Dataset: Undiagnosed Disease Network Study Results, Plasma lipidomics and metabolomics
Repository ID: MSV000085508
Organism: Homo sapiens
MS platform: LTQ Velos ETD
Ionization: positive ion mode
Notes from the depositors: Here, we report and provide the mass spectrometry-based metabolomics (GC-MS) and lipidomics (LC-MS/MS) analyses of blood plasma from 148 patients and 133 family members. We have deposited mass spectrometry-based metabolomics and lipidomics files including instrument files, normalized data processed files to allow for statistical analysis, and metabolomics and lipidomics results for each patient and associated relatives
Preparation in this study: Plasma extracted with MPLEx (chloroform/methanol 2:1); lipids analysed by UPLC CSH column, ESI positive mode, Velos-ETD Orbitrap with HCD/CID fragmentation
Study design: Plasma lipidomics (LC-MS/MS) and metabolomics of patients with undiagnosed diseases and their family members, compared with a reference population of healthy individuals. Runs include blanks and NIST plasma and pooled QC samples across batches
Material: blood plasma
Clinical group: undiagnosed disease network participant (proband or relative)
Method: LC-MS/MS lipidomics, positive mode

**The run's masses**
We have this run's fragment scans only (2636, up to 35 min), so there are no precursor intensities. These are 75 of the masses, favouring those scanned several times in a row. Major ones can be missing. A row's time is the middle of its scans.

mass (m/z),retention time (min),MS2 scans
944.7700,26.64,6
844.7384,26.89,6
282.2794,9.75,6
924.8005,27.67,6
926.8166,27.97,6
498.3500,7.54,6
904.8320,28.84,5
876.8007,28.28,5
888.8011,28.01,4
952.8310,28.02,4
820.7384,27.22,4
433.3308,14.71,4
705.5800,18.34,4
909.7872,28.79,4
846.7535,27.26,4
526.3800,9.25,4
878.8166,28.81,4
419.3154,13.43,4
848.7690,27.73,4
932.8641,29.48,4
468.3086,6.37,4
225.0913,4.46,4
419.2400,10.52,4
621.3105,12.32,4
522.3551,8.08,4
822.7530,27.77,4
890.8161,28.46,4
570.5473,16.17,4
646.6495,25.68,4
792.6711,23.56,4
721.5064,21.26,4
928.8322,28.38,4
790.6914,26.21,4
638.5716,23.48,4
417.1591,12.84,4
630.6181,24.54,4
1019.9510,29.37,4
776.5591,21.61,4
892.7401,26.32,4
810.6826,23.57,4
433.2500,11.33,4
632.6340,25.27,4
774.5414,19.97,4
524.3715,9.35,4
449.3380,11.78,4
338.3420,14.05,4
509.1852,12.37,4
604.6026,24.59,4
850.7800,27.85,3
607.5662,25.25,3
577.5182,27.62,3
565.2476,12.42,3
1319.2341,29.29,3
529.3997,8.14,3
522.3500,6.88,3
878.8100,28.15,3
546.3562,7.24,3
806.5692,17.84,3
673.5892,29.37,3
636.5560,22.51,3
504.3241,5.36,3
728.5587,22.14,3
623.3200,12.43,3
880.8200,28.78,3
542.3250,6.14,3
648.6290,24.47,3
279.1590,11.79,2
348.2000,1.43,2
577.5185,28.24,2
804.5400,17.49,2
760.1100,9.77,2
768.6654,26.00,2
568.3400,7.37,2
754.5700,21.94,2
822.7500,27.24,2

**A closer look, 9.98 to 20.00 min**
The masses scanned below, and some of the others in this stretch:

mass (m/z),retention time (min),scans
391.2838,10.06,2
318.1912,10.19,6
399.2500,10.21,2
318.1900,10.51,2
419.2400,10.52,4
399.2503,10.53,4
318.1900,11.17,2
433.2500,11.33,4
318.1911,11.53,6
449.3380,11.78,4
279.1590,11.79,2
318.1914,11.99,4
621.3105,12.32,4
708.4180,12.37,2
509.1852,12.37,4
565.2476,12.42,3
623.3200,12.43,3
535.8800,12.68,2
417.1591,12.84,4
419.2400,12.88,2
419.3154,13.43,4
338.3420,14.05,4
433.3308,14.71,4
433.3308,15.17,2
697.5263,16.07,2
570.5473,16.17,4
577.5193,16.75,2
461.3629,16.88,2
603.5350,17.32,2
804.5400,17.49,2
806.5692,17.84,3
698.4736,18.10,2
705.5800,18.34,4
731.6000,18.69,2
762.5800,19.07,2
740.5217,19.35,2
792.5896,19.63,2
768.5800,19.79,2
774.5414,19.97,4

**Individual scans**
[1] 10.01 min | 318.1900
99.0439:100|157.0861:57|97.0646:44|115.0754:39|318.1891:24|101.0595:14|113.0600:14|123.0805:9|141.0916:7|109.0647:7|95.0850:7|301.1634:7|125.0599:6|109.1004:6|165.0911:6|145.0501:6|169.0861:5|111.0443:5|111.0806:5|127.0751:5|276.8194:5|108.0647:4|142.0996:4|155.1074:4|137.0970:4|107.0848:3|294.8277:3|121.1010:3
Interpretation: Ion C15H28NO6+, likely [M+NH4]+ of C15H24O6; structure open.
Annotated peaks: m/z 318.1891 precursor; m/z 301.1634 C15H25O6+ (NH3 lost); m/z 169.0861 C9H13O3+; m/z 165.0911 C10H13O2+; m/z 157.0861 C8H13O3+; m/z 145.0501 C6H9O4+; m/z 141.0916 C8H13O2+; m/z 127.0751 C7H11O2+; m/z 125.0599 C7H9O2+; m/z 123.0805 C8H11O+; m/z 115.0754 C6H11O2+; m/z 113.0600 C6H9O2+; m/z 111.0806 C7H11O+; m/z 111.0443 C6H7O2+; m/z 109.1004 C8H13+; m/z 109.0647 C7H9O+; m/z 101.0595 C5H9O2+; m/z 99.0439 C5H7O2+; m/z 97.0646 C6H9O+; m/z 95.0850 C7H11+

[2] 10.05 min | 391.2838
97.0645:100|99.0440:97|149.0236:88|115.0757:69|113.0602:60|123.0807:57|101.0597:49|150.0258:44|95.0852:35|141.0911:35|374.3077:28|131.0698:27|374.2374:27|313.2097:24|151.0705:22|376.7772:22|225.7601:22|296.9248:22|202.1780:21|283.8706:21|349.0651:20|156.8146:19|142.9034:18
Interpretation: Ion formula C24H39O4+; adduct and structure open. Likely class: Benzene and substituted derivatives.
Annotated peaks: m/z 149.0236 C8H5O3+; m/z 141.0911 C8H13O2+; m/z 131.0698 C6H11O3+; m/z 123.0807 C8H11O+; m/z 115.0757 C6H11O2+; m/z 113.0602 C6H9O2+; m/z 101.0597 C5H9O2+; m/z 99.0440 C5H7O2+; m/z 97.0645 C6H9O+; m/z 95.0852 C7H11+

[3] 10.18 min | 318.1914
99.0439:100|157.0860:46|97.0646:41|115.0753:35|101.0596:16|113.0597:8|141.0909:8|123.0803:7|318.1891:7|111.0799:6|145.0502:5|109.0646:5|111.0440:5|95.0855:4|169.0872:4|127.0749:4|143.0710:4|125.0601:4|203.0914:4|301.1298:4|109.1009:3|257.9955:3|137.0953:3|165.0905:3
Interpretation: Ion C15H28NO6+, likely [M+NH4]+ of C15H24O6; structure open.
Annotated peaks: m/z 318.1891 precursor; m/z 157.0860 C8H13O3+; m/z 145.0502 C6H9O4+; m/z 141.0909 C8H13O2+; m/z 127.0749 C7H11O2+; m/z 123.0803 C8H11O+; m/z 115.0753 C6H11O2+; m/z 113.0597 C6H9O2+; m/z 111.0799 C7H11O+; m/z 111.0440 C6H7O2+; m/z 109.0646 C7H9O+; m/z 101.0596 C5H9O2+; m/z 99.0439 C5H7O2+; m/z 97.0646 C6H9O+; m/z 95.0855 C7H11+

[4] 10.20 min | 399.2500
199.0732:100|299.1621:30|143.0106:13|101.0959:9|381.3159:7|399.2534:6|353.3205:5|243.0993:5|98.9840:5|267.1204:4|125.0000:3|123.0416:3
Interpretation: C18H39O7P, [M+H]+: Tri(butoxyethyl)phosphate or an isomer (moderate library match). C(CCC)OCCOP(=O)(OCCOCCCC)OCCOCCCC.
Annotated peaks: m/z 399.2534 precursor; m/z 299.1621 C12H28O6P+; m/z 243.0993 C8H20O6P+; m/z 199.0732 C6H16O5P+; m/z 143.0106 C2H8O5P+; m/z 125.0000 C2H6O4P+; m/z 101.0959 C6H13O+; m/z 98.9840 H4O4P+

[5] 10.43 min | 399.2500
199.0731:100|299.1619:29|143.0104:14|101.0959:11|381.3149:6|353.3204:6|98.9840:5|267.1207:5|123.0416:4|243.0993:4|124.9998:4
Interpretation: C18H39O7P, [M+H]+: Tri(butoxyethyl)phosphate or an isomer (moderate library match). CCCCOCCOP(=O)(OCCOCCCC)OCCOCCCC. Class: Organic phosphoric acids and derivatives.
Annotated peaks: m/z 299.1619 C12H28O6P+; m/z 243.0993 C8H20O6P+; m/z 199.0731 C6H16O5P+; m/z 143.0104 C2H8O5P+; m/z 124.9998 C2H6O4P+; m/z 101.0959 C6H13O+; m/z 98.9840 H4O4P+

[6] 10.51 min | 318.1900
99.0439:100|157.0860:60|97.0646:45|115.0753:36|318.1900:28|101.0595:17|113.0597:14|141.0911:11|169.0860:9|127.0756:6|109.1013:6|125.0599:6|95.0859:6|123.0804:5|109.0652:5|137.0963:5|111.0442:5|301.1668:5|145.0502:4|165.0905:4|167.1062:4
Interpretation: Ion C15H28NO6+, likely [M+NH4]+ of C15H24O6; structure open.
Annotated peaks: m/z 318.1900 precursor; m/z 169.0860 C9H13O3+; m/z 167.1062 C10H15O2+; m/z 165.0905 C10H13O2+; m/z 157.0860 C8H13O3+; m/z 145.0502 C6H9O4+; m/z 141.0911 C8H13O2+; m/z 137.0963 C9H13O+; m/z 127.0756 C7H11O2+; m/z 125.0599 C7H9O2+; m/z 123.0804 C8H11O+; m/z 115.0753 C6H11O2+; m/z 113.0597 C6H9O2+; m/z 111.0442 C6H7O2+; m/z 109.1013 C8H13+; m/z 109.0652 C7H9O+; m/z 101.0595 C5H9O2+; m/z 99.0439 C5H7O2+; m/z 97.0646 C6H9O+; m/z 95.0859 C7H11+

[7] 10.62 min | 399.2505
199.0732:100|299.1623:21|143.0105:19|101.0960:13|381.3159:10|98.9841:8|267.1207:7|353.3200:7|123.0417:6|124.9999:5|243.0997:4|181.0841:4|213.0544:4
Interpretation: Level 3: C18H39O7P | [M+H]+ | Tri(butoxyethyl)phosphate or isomer | CCCCOCCOP(=O)(OCCOCCCC)OCCOCCCC.
Annotated peaks: m/z 299.1623 C12H28O6P+; m/z 243.0997 C8H20O6P+; m/z 199.0732 C6H16O5P+; m/z 143.0105 C2H8O5P+; m/z 124.9999 C2H6O4P+; m/z 101.0960 C6H13O+; m/z 98.9841 H4O4P+

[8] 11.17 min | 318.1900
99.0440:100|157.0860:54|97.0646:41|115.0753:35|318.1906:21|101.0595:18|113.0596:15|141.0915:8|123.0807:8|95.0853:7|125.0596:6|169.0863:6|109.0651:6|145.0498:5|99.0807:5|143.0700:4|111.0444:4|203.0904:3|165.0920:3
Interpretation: Ion C15H28NO6+, likely [M+NH4]+ of C15H24O6; structure open.
Annotated peaks: m/z 318.1906 precursor; m/z 169.0863 C9H13O3+; m/z 157.0860 C8H13O3+; m/z 145.0498 C6H9O4+; m/z 143.0700 C7H11O3+; m/z 141.0915 C8H13O2+; m/z 125.0596 C7H9O2+; m/z 123.0807 C8H11O+; m/z 115.0753 C6H11O2+; m/z 113.0596 C6H9O2+; m/z 109.0651 C7H9O+; m/z 101.0595 C5H9O2+; m/z 99.0807 C6H11O+; m/z 99.0440 C5H7O2+; m/z 97.0646 C6H9O+; m/z 95.0853 C7H11+

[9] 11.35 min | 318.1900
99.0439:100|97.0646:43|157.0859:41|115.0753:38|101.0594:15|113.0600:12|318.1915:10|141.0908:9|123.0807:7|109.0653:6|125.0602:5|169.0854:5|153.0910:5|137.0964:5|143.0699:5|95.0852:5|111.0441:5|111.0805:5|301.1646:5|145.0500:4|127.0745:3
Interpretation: Ion C15H28NO6+, likely [M+NH4]+ of C15H24O6; structure open.
Annotated peaks: m/z 318.1915 precursor; m/z 301.1646 C15H25O6+ (NH3 lost); m/z 169.0854 C9H13O3+; m/z 157.0859 C8H13O3+; m/z 153.0910 C9H13O2+; m/z 143.0699 C7H11O3+; m/z 141.0908 C8H13O2+; m/z 137.0964 C9H13O+; m/z 125.0602 C7H9O2+; m/z 123.0807 C8H11O+; m/z 115.0753 C6H11O2+; m/z 113.0600 C6H9O2+; m/z 111.0805 C7H11O+; m/z 111.0441 C6H7O2+; m/z 109.0653 C7H9O+; m/z 101.0594 C5H9O2+; m/z 99.0439 C5H7O2+; m/z 97.0646 C6H9O+; m/z 95.0852 C7H11+

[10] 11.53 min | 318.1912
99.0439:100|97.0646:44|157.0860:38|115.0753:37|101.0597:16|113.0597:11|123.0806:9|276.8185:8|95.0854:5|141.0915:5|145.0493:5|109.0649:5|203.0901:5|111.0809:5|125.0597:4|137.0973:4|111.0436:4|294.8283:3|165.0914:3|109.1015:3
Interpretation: Ion formula C15H28NO6+; adduct and structure open.
Annotated peaks: m/z 157.0860 C8H13O3+; m/z 145.0493 C6H9O4+; m/z 141.0915 C8H13O2+; m/z 125.0597 C7H9O2+; m/z 123.0806 C8H11O+; m/z 115.0753 C6H11O2+; m/z 113.0597 C6H9O2+; m/z 111.0809 C7H11O+; m/z 111.0436 C6H7O2+; m/z 109.0649 C7H9O+; m/z 101.0597 C5H9O2+; m/z 99.0439 C5H7O2+; m/z 97.0646 C6H9O+; m/z 95.0854 C7H11+

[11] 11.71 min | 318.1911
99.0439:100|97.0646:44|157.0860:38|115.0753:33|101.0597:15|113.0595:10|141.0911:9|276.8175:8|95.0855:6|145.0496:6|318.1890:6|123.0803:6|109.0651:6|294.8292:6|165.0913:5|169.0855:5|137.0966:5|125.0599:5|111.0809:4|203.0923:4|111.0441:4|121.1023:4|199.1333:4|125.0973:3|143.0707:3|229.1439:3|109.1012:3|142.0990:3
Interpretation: Ion C15H28NO6+, likely [M+NH4]+ of C15H24O6; structure open.
Annotated peaks: m/z 318.1890 precursor; m/z 169.0855 C9H13O3+; m/z 165.0913 C10H13O2+; m/z 157.0860 C8H13O3+; m/z 145.0496 C6H9O4+; m/z 141.0911 C8H13O2+; m/z 137.0966 C9H13O+; m/z 125.0599 C7H9O2+; m/z 123.0803 C8H11O+; m/z 115.0753 C6H11O2+; m/z 113.0595 C6H9O2+; m/z 111.0809 C7H11O+; m/z 109.0651 C7H9O+; m/z 101.0597 C5H9O2+; m/z 99.0439 C5H7O2+; m/z 97.0646 C6H9O+; m/z 95.0855 C7H11+

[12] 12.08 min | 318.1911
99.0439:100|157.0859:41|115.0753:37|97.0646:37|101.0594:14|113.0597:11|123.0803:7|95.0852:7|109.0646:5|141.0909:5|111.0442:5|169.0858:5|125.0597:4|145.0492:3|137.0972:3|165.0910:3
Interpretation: Ion C15H28NO6+, likely [M+NH4]+ of C15H24O6; structure open.
Annotated peaks: m/z 169.0858 C9H13O3+; m/z 157.0859 C8H13O3+; m/z 141.0909 C8H13O2+; m/z 123.0803 C8H11O+; m/z 115.0753 C6H11O2+; m/z 113.0597 C6H9O2+; m/z 111.0442 C6H7O2+; m/z 109.0646 C7H9O+; m/z 101.0594 C5H9O2+; m/z 99.0439 C5H7O2+; m/z 97.0646 C6H9O+; m/z 95.0852 C7H11+

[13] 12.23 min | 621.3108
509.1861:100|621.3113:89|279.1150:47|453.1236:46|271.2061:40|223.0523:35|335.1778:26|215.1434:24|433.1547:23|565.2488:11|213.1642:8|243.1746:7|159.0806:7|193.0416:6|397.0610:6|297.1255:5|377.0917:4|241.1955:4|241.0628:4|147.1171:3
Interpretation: Ion C33H51O7P2+, likely [M+H]+ of C33H50O7P2; structure open. Likely class: Benzene and substituted derivatives.
Annotated peaks: m/z 621.3113 precursor; m/z 565.2488 C29H43O7P2+ (C4H8 lost); m/z 509.1861 C25H35O7P2+; m/z 453.1236 C21H27O7P2+; m/z 433.1547 C19H31O7P2+; m/z 397.0610 C17H19O7P2+; m/z 377.0917 C15H23O7P2+; m/z 335.1778 C19H28O3P+; m/z 297.1255 C15H22O4P+; m/z 279.1150 C15H20O3P+; m/z 271.2061 C19H27O+; m/z 243.1746 C17H23O+; m/z 223.0523 C11H12O3P+; m/z 215.1434 C15H19O+; m/z 213.1642 C16H21+; m/z 159.0806 C11H11O+

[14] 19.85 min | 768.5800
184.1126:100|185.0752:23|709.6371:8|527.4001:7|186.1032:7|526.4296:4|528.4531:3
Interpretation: Ion formula probably C44H81NO7P+. What was isolated is the M+2 isotope of that ion.

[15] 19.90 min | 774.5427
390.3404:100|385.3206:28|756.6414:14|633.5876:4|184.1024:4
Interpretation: Ion formula probably C45H77NO7P+. A better scan would help confirm this.

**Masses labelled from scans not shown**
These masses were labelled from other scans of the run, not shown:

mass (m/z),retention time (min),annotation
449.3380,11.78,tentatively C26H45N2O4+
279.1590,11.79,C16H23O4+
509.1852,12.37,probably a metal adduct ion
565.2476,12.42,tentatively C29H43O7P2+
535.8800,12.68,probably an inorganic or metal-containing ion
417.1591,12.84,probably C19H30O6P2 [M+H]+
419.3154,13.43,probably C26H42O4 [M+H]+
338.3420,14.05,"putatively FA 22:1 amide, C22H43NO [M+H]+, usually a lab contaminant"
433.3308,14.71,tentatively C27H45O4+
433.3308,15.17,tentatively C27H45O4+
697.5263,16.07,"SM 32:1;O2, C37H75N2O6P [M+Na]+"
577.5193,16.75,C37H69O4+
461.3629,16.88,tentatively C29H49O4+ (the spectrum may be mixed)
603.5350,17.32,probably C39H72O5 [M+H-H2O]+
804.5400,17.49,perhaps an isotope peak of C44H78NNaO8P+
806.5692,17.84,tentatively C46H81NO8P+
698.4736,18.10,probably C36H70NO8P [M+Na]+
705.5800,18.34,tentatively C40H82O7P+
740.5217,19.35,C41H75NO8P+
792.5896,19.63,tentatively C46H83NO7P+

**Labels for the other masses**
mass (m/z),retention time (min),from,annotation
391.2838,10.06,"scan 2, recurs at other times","C24H39O4+ (perhaps background, or a peak's tail)"
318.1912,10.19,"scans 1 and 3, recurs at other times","probably C15H24O6 [M+NH4]+ (perhaps background, or a peak's tail)"
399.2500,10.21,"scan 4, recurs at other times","tentatively Tri(butoxyethyl)phosphate or an isomer, C18H39O7P [M+H]+, usually a lab contaminant (perhaps background, or a peak's tail)"
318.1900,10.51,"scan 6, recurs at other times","probably C15H24O6 [M+NH4]+ (perhaps background, or a peak's tail)"
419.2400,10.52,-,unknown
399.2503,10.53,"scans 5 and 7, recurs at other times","tentatively Tri(butoxyethyl)phosphate or an isomer, C18H39O7P [M+H]+, usually a lab contaminant (perhaps background, or a peak's tail)"
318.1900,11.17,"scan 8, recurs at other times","probably C15H24O6 [M+NH4]+ (perhaps background, or a peak's tail)"
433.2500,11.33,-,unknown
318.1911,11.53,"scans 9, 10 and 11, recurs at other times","probably C15H24O6 [M+NH4]+ (perhaps background, or a peak's tail)"
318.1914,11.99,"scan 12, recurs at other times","probably C15H24O6 [M+NH4]+ (perhaps background, or a peak's tail)"
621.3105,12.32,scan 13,probably C33H50O7P2 [M+H]+
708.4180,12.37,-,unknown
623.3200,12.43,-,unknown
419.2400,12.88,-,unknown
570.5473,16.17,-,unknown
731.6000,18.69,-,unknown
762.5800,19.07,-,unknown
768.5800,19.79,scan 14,perhaps an isotope peak of C44H81NO7P+
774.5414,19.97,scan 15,tentatively C45H77NO7P+